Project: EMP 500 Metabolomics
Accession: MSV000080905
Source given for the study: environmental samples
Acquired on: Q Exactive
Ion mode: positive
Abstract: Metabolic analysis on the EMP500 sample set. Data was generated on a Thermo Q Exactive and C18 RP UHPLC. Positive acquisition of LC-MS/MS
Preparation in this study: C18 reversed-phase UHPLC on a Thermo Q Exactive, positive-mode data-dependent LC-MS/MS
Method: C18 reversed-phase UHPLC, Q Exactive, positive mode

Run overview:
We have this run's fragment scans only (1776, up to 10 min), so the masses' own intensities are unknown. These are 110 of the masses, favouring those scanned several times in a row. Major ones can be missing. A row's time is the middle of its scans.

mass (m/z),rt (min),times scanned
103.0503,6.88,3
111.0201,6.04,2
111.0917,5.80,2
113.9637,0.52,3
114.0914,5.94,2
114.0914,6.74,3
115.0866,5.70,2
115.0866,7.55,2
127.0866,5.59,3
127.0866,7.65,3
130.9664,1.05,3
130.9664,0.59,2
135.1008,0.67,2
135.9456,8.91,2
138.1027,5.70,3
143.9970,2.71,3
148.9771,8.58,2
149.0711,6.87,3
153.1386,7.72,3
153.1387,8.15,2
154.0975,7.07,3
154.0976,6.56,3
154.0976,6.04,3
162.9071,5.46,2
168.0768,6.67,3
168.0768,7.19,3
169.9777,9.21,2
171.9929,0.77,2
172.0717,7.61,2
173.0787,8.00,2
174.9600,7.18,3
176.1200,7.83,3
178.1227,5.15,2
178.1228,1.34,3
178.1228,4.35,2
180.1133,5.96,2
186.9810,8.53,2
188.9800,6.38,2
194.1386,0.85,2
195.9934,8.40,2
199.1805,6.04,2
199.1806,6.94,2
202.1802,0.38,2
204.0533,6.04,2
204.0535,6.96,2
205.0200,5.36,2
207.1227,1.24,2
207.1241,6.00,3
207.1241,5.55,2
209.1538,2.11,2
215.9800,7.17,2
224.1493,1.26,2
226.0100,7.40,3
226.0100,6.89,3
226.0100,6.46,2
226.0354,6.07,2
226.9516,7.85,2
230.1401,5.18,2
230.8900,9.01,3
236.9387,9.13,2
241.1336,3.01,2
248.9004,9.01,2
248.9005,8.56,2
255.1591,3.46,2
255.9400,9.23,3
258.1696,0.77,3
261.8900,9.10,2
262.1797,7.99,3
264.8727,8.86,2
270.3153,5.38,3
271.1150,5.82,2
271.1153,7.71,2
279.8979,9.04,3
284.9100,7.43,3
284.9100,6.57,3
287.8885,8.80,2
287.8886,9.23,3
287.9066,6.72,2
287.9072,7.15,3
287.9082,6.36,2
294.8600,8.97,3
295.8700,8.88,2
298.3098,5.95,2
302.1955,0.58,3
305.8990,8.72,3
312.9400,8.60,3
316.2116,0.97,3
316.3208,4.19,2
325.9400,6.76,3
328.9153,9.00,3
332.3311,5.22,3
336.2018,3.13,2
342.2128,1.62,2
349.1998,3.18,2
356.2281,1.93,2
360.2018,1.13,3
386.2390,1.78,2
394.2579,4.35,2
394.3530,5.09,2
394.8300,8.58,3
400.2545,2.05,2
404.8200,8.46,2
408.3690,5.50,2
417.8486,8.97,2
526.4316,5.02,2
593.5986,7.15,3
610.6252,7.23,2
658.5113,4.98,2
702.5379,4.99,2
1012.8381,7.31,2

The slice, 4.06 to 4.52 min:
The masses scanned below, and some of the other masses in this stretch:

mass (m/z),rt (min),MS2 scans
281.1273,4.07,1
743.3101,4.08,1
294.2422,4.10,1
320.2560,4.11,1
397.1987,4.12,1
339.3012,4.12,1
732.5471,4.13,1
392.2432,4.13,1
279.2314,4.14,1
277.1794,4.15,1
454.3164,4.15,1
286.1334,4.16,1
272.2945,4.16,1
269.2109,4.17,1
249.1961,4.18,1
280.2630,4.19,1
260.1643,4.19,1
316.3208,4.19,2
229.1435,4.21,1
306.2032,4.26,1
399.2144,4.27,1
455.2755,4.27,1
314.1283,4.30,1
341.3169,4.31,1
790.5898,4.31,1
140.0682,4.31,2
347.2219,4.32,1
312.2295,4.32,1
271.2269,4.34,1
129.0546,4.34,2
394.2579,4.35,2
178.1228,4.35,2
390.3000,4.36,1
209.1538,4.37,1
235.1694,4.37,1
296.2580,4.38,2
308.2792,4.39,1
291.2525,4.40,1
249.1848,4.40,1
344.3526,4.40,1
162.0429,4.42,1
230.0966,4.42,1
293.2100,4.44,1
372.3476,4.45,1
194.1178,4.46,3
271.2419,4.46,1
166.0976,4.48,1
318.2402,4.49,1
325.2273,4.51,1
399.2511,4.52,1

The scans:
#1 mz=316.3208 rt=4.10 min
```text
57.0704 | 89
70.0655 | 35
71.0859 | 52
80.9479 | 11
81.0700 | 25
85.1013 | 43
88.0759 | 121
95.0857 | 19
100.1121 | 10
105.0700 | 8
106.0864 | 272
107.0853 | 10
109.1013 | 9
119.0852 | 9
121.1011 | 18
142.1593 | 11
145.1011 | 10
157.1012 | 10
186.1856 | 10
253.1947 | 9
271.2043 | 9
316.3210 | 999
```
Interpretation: Composition C19H42NO2+; not identified further.
Fragment ions:
m/z 316.3210 C19H42NO2+ (precursor)
m/z 121.1011 C9H13+
m/z 95.0857 C7H11+
m/z 85.1013 C6H13+
m/z 81.0700 C6H9+
m/z 71.0859 C5H11+
m/z 57.0704 C4H9+

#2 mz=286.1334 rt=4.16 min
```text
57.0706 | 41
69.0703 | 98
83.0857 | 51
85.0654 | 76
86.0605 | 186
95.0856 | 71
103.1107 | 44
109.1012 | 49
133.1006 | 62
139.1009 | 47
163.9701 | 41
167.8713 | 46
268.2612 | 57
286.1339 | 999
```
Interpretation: Small ions: 109.1012 C8H13+, 95.0856 C7H11+, 86.0605 C4H8NO+, 85.0654 C5H9O+, 83.0857 C6H11+, 69.0703 C5H9+. Formula: undetermined. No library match.

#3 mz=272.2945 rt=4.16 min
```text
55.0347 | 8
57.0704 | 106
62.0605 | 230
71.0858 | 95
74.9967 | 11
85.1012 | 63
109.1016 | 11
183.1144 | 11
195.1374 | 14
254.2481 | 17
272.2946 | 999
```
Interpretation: Likely formula C17H37NO ([M+H]+, ion C17H38NO+).
Structure candidates for C17H37NO [M+H]+, most likely first:
CCCCCCCCCCCCCC(C)NCCO (in silico): 0.12
2-pentadecoxyethanamine, CCCCCCCCCCCCCCCOCCN: 0.10
not listed: 0.78
Fragment ions:
m/z 272.2946 C17H38NO+ (precursor)
m/z 109.1016 C8H13+
m/z 85.1012 C6H13+
m/z 71.0858 C5H11+
m/z 62.0605 C2H8NO+
m/z 57.0704 C4H9+

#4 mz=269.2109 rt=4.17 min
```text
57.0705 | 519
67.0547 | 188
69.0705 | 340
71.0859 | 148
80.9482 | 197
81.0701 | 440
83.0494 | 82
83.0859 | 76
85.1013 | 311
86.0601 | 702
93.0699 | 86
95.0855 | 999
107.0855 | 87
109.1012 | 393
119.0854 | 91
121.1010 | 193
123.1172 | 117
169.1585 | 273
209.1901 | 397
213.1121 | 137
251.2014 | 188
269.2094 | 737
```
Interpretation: Mass differences fit H2O to 251.2014, C2H4O2 to 209.1901. Small ions: 123.1172 C9H15+, 121.1010 C9H13+, 109.1012 C8H13+, 107.0855 C8H11+, 95.0855 C7H11+, 93.0699 C7H9+, 85.1013 C6H13+, 83.0859 C6H11+, 83.0494 C5H7O+, 81.0701 C6H9+, 71.0859 C5H11+, 69.0705 C5H9+, 67.0547 C5H7+, 57.0705 C4H9+. Formula: undetermined. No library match.

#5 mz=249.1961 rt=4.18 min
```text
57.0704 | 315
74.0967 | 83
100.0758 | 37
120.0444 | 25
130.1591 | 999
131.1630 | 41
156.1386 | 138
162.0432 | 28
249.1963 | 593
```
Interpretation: Likely formula C15H24N2O ([M+H]+, ion C15H25N2O+).
Structure candidates for C15H24N2O [M+H]+, most likely first:
1,1-dibutyl-3-phenylurea, CCCCN(CCCC)C(=O)Nc1ccccc1: 0.50
CC(C)CN(CC(C)C)C(=O)Nc1ccccc1: 0.20
not listed: 0.30
Fragment ions:
m/z 249.1963 C15H25N2O+ (precursor)
m/z 156.1386 C9H18NO+ (C6H7N lost)
m/z 130.1591 C8H20N+
m/z 74.0967 C4H12N+
m/z 57.0704 C4H9+

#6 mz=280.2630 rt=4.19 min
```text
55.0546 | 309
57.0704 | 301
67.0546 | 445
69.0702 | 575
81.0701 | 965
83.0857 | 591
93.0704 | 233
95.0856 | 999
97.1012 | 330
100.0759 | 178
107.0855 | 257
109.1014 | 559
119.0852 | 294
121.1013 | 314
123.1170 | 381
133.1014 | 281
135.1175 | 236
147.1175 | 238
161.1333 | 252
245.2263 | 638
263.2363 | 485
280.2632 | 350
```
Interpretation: A weak lead: FA 18:2 amide, C18H33NO, [M+H]+.
Fragment ions:
m/z 280.2632 C18H34NO+ (precursor)
m/z 245.2263 C18H29+ (H2O + NH3 lost)
m/z 147.1175 C11H15+
m/z 135.1175 C10H15+
m/z 133.1014 C10H13+
m/z 123.1170 C9H15+
m/z 121.1013 C9H13+
m/z 119.0852 C9H11+
m/z 109.1014 C8H13+
m/z 107.0855 C8H11+
m/z 100.0759 C5H10NO+
m/z 97.1012 C7H13+
m/z 95.0856 C7H11+
m/z 93.0704 C7H9+
m/z 83.0857 C6H11+
m/z 81.0701 C6H9+
m/z 69.0702 C5H9+
m/z 67.0546 C5H7+
m/z 57.0704 C4H9+
m/z 55.0546 C4H7+

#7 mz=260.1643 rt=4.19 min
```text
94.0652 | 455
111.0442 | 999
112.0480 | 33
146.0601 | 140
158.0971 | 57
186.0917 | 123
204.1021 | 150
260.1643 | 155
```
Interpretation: Composition C16H22NO2+; not identified further. Likely class: Benzene and substituted derivatives.
Fragment ions:
m/z 260.1643 C16H22NO2+ (precursor)
m/z 204.1021 C12H14NO2+ (C4H8 lost)
m/z 186.0917 C12H12NO+ (C4H10O lost)
m/z 158.0971 C11H12N+
m/z 146.0601 C9H8NO+
m/z 111.0442 C6H7O2+
m/z 94.0652 C6H8N+

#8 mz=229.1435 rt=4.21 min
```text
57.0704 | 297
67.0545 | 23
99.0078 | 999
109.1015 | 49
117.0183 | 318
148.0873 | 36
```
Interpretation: Likely formula C12H20O4 ([M+H]+, ion C12H21O4+).
Fragment ions:
m/z 117.0183 C4H5O4+
m/z 109.1015 C8H13+
m/z 99.0078 C4H3O3+
m/z 57.0704 C4H9+

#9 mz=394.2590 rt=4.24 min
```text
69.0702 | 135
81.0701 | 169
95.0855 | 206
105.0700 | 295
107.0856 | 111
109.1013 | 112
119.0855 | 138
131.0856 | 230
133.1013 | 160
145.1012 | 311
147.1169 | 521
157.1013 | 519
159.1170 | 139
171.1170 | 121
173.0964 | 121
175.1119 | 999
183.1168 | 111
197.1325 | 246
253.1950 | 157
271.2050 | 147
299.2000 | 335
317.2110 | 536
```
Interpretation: Composition C22H36NO5+; not identified further.
Fragment ions:
m/z 317.2110 C20H29O3+ (C2H7NO2 lost)
m/z 299.2000 C20H27O2+
m/z 271.2050 C19H27O+
m/z 253.1950 C19H25+
m/z 197.1325 C15H17+
m/z 183.1168 C14H15+
m/z 175.1119 C12H15O+
m/z 173.0964 C12H13O+
m/z 171.1170 C13H15+
m/z 159.1170 C12H15+
m/z 157.1013 C12H13+
m/z 147.1169 C11H15+
m/z 145.1012 C11H13+
m/z 133.1013 C10H13+
m/z 131.0856 C10H11+
m/z 119.0855 C9H11+
m/z 109.1013 C8H13+
m/z 107.0856 C8H11+
m/z 105.0700 C8H9+
m/z 95.0855 C7H11+
m/z 81.0701 C6H9+
m/z 69.0702 C5H9+

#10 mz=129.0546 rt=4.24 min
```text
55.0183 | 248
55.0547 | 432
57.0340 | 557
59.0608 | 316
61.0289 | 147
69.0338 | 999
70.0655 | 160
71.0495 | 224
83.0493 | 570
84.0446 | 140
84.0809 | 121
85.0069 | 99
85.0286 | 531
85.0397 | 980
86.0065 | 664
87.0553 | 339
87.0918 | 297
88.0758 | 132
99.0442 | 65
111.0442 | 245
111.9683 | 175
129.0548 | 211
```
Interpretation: Mass differences fit H2O to 111.0442, CH2O2 to 83.0493, C2H4O2 to 69.0338, C2H2O3 to 55.0547. Small ions: 111.0442 C6H7O2+, 99.0442 C5H7O2+, 87.0553 C3H7N2O+, 85.0397 C3H5N2O+, 85.0286 C4H5O2+, 84.0446 C4H6NO+, 83.0493 C5H7O+, 71.0495 C4H7O+, 69.0338 C4H5O+, 61.0289 C2H5O2+, 59.0608 C2H7N2+, 57.0340 C3H5O+, 55.0547 C4H7+, 55.0183 C3H3O+. Formula: undetermined. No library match.

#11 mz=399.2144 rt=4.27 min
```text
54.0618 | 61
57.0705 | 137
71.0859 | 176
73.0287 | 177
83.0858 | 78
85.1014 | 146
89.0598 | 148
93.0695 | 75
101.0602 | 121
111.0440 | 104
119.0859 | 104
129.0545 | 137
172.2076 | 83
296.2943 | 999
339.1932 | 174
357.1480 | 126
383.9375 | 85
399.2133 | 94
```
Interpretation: Likely formula C22H32O5 ([M+Na]+, ion C22H32NaO5+). A better scan would help confirm this.
Fragment ions:
m/z 399.2133 C22H32NaO5+ (precursor)
m/z 339.1932 C20H28NaO3+ (C2H4O2 lost)
m/z 129.0545 C6H9O3+
m/z 119.0859 C9H11+
m/z 111.0440 C6H7O2+
m/z 101.0602 C5H9O2+
m/z 93.0695 C7H9+
m/z 85.1014 C6H13+
m/z 83.0858 C6H11+
m/z 73.0287 C3H5O2+
m/z 71.0859 C5H11+
m/z 57.0705 C4H9+

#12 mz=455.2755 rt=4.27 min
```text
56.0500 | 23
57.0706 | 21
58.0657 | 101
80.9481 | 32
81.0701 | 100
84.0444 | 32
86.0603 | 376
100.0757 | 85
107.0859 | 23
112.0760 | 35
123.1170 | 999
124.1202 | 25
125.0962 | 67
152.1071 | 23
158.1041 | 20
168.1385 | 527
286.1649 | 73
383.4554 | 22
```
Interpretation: A weak lead: LPG O-15:1, C21H43O8P, [M+H]+. A better scan would help confirm this.
Fragment ions:
m/z 125.0962 C8H13O+
m/z 123.1170 C9H15+
m/z 81.0701 C6H9+

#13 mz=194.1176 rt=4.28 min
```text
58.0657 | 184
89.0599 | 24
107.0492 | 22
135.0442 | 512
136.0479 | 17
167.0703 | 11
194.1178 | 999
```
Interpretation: Likely formula C11H16NO2 ([M]+, ion C11H16NO2+).
Structure candidates for C11H16NO2 [M]+, most likely first:
(4-carboxyphenyl)methyl-trimethylazanium, C[N+](C)(C)Cc1ccc(C(=O)O)cc1: 0.57
(3-carboxyphenyl)methyl-trimethylazanium, C[N+](C)(C)Cc1cccc(C(=O)O)c1: 0.06
not listed: 0.37
Fragment ions:
m/z 194.1178 C11H16NO2+ (precursor)
m/z 135.0442 C8H7O2+ (C3H9N lost)
m/z 107.0492 C7H7O+ (C4H9NO lost)
m/z 58.0657 C3H8N+

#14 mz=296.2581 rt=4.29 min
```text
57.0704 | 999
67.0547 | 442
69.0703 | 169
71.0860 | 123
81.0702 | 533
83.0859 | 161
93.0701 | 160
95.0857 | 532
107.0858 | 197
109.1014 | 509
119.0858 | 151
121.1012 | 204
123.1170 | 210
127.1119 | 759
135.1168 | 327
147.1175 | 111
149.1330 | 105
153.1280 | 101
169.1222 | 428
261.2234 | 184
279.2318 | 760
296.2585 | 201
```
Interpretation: Composition C18H34NO2+; not identified further.
Fragment ions:
m/z 296.2585 C18H34NO2+ (precursor)
m/z 279.2318 C18H31O2+ (NH3 lost)
m/z 169.1222 C10H17O2+
m/z 153.1280 C10H17O+
m/z 149.1330 C11H17+
m/z 147.1175 C11H15+
m/z 135.1168 C10H15+
m/z 127.1119 C8H15O+
m/z 123.1170 C9H15+
m/z 121.1012 C9H13+
m/z 119.0858 C9H11+
m/z 109.1014 C8H13+
m/z 107.0858 C8H11+
m/z 95.0857 C7H11+
m/z 93.0701 C7H9+
m/z 83.0859 C6H11+
m/z 81.0702 C6H9+
m/z 71.0860 C5H11+
m/z 69.0703 C5H9+
m/z 67.0547 C5H7+
m/z 57.0704 C4H9+

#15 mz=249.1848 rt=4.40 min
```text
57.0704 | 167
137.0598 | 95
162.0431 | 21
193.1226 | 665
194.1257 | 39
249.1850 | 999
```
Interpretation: [M+H]+ of C16H24O2, probably 3',5'-Bis(tert-butyl)-4'-hydroxyacetophenone, CC(=O)c1cc(C(C)(C)C)c(O)c(C(C)(C)C)c1.
Structure candidates for C16H24O2 [M+H]+, most likely first:
3',5'-Bis(tert-butyl)-4'-hydroxyacetophenone, CC(=O)c1cc(C(C)(C)C)c(O)c(C(C)(C)C)c1: 0.76
1-(3,5-ditert-butyl-2-hydroxyphenyl)ethanone, CC(=O)c1cc(C(C)(C)C)cc(C(C)(C)C)c1O: 0.03
7-tert-butyl-2,2,8-trimethyl-3,4-dihydrochromen-6-ol, Cc1c2c(cc(O)c1C(C)(C)C)CCC(C)(C)O2: 0.03
not listed: 0.18
Fragment ions:
m/z 249.1850 C16H25O2+ (precursor)
m/z 193.1226 C12H17O2+ (C4H8 lost)
m/z 137.0598 C8H9O2+
m/z 57.0704 C4H9+

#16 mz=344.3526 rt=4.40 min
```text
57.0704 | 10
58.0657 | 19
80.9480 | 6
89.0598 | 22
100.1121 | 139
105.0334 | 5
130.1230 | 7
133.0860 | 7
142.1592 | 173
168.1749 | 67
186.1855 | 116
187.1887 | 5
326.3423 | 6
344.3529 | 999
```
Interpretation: Likely formula C21H45NO2 ([M+H]+, ion C21H46NO2+).
Structure candidates for C21H45NO2 [M+H]+, most likely first:
CCCCCCCCCCOCC(O)CN(CCCC)CCCC (in silico): 0.11
not listed: 0.89
Fragment ions:
m/z 344.3529 C21H46NO2+ (precursor)
m/z 186.1855 C11H24NO+
m/z 168.1749 C11H22N+
m/z 142.1592 C9H20N+
m/z 100.1121 C6H14N+
m/z 58.0657 C3H8N+
m/z 57.0704 C4H9+

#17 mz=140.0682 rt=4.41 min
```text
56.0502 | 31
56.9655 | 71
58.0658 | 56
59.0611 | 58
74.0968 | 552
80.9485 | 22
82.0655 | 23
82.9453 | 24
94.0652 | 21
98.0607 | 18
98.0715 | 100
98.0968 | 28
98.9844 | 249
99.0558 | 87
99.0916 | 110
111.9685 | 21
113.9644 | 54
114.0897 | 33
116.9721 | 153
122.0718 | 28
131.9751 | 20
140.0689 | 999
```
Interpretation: Small ions: 99.0558 C4H7N2O+, 98.0715 C4H8N3+, 56.0502 C3H6N+. Formula: undetermined. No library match.

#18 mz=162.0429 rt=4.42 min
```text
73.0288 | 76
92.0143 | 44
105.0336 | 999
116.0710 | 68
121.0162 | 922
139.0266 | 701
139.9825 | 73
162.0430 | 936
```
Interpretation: Formula: undetermined. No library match.

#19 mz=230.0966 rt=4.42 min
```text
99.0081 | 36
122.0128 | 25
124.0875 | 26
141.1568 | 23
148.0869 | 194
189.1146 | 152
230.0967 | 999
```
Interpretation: Small ions: 124.0875 C6H10N3+. Formula: undetermined. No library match.

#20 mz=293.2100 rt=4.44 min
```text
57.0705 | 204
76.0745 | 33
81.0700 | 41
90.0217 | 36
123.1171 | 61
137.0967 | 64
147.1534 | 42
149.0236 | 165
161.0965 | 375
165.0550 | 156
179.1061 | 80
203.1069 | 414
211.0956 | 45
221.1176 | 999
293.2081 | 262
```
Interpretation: Best ion formula, uncertain: C18H29O3+. A better scan would help confirm this.
Fragment ions:
m/z 293.2081 C18H29O3+ (precursor)
m/z 221.1176 C13H17O3+ (C5H12 lost)
m/z 179.1061 C11H15O2+
m/z 165.0550 C9H9O3+
m/z 161.0965 C11H13O+
m/z 137.0967 C9H13O+
m/z 123.1171 C9H15+
m/z 81.0700 C6H9+
m/z 57.0705 C4H9+

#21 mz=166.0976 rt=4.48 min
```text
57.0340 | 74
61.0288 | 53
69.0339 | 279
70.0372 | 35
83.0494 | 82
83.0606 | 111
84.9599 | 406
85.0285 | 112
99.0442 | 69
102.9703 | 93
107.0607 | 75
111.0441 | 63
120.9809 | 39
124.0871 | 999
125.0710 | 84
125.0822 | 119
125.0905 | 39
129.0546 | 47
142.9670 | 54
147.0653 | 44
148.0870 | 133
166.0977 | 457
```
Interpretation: Likely formula C8H11N3O ([M+H]+, ion C8H12N3O+).
Fragment ions:
m/z 166.0977 C8H12N3O+ (precursor)
m/z 148.0870 C8H10N3+ (H2O lost)
m/z 125.0710 C6H9N2O+ (C2H3N lost)
m/z 124.0871 C6H10N3+ (C2H2O lost)
m/z 107.0607 C6H7N2+ (C2H5NO lost)
m/z 83.0606 C4H7N2+ (C4H5NO lost)
m/z 83.0494 C5H7O+ (C3H5N3 lost)
m/z 69.0339 C4H5O+ (C4H7N3 lost)
m/z 57.0340 C3H5O+

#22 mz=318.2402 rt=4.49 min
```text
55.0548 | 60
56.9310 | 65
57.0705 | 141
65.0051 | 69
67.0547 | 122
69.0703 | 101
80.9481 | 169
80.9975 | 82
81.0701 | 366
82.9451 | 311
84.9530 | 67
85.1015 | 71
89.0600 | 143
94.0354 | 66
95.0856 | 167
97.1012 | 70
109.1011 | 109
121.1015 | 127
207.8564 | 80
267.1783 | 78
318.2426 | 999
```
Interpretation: Small ions: 121.1015 C9H13+, 109.1011 C8H13+, 97.1012 C7H13+, 95.0856 C7H11+, 89.0600 C4H9O2+, 85.1015 C6H13+, 81.0701 C6H9+, 69.0703 C5H9+, 67.0547 C5H7+, 57.0705 C4H9+, 55.0548 C4H7+. Possible markers: 89.0600 (polyethylene glycol unit). Formula: undetermined. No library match.

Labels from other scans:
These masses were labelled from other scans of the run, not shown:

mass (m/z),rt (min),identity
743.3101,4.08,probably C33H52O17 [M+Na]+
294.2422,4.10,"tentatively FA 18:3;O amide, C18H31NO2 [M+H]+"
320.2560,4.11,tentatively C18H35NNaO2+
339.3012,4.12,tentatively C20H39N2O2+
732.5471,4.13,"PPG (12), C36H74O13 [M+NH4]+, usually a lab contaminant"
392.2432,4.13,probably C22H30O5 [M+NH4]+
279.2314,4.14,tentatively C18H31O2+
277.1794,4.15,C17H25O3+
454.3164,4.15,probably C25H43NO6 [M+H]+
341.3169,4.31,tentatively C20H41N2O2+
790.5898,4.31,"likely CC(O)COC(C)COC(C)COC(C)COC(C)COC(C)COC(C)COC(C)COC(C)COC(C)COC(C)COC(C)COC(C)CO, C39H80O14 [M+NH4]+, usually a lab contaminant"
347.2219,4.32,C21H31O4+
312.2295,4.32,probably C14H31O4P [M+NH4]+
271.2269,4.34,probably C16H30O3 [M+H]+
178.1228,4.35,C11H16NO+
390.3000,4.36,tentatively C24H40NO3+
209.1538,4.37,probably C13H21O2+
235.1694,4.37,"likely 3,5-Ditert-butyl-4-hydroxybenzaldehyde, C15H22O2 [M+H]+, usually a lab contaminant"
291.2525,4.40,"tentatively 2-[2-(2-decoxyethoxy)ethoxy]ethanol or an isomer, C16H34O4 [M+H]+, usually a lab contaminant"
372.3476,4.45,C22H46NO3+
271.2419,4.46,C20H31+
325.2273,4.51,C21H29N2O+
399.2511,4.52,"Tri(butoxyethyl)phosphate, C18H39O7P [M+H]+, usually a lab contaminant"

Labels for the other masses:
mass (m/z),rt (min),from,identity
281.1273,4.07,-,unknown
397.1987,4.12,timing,probably [M+Na]+ of the molecule that gives 392.2432 (C22H30O5)
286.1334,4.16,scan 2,unknown
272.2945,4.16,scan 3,probably C17H37NO [M+H]+
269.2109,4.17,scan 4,unknown
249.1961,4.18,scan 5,probably C15H24N2O [M+H]+
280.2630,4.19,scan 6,"tentatively FA 18:2 amide, C18H33NO [M+H]+"
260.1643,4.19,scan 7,C16H22NO2+
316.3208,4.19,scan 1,C19H42NO2+
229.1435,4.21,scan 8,probably C12H20O4 [M+H]+
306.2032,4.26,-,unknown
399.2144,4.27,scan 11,probably C22H32O5 [M+Na]+
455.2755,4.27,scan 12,"tentatively LPG O-15:1, C21H43O8P [M+H]+"
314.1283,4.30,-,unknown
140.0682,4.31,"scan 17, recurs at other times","unknown (perhaps background, or a peak's tail)"
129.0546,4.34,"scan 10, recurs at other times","unknown (perhaps background, or a peak's tail)"
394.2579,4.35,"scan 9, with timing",probably [M+NH4]+ of the molecule that gives 399.2144 (C22H32O5)
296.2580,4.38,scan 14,C18H34NO2+
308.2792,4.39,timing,"probably [M+NH4]+ of the molecule that gives 291.2525 (tentatively 2-[2-(2-decoxyethoxy)ethoxy]ethanol or an isomer), usually a lab contaminant"
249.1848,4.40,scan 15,"likely 3',5'-Bis(tert-butyl)-4'-hydroxyacetophenone, C16H24O2 [M+H]+, usually a lab contaminant"
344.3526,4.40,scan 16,probably C21H45NO2 [M+H]+
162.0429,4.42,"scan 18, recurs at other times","unknown (perhaps background, or a peak's tail)"
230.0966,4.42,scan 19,unknown
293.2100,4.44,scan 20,tentatively C18H29O3+
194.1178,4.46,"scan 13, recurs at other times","probably C11H16NO2 [M]+ (perhaps background, or a peak's tail)"
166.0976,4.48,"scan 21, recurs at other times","probably C8H11N3O [M+H]+ (perhaps background, or a peak's tail)"
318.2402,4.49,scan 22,unknown

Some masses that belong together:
- At 4.13 min, 2 masses probably come from one molecule, C22H30O5: 392.2432 [M+NH4]+ and 397.1987 [M+Na]+.
- At 4.27 min, 2 masses probably come from one molecule, C22H32O5: 399.2144 [M+Na]+ and 394.2579 [M+NH4]+.
- At 4.40 min, 2 masses probably come from one molecule, tentatively 2-[2-(2-decoxyethoxy)ethoxy]ethanol or an isomer (C16H34O4), usually a lab contaminant: 291.2525 [M+H]+ and 308.2792 [M+NH4]+.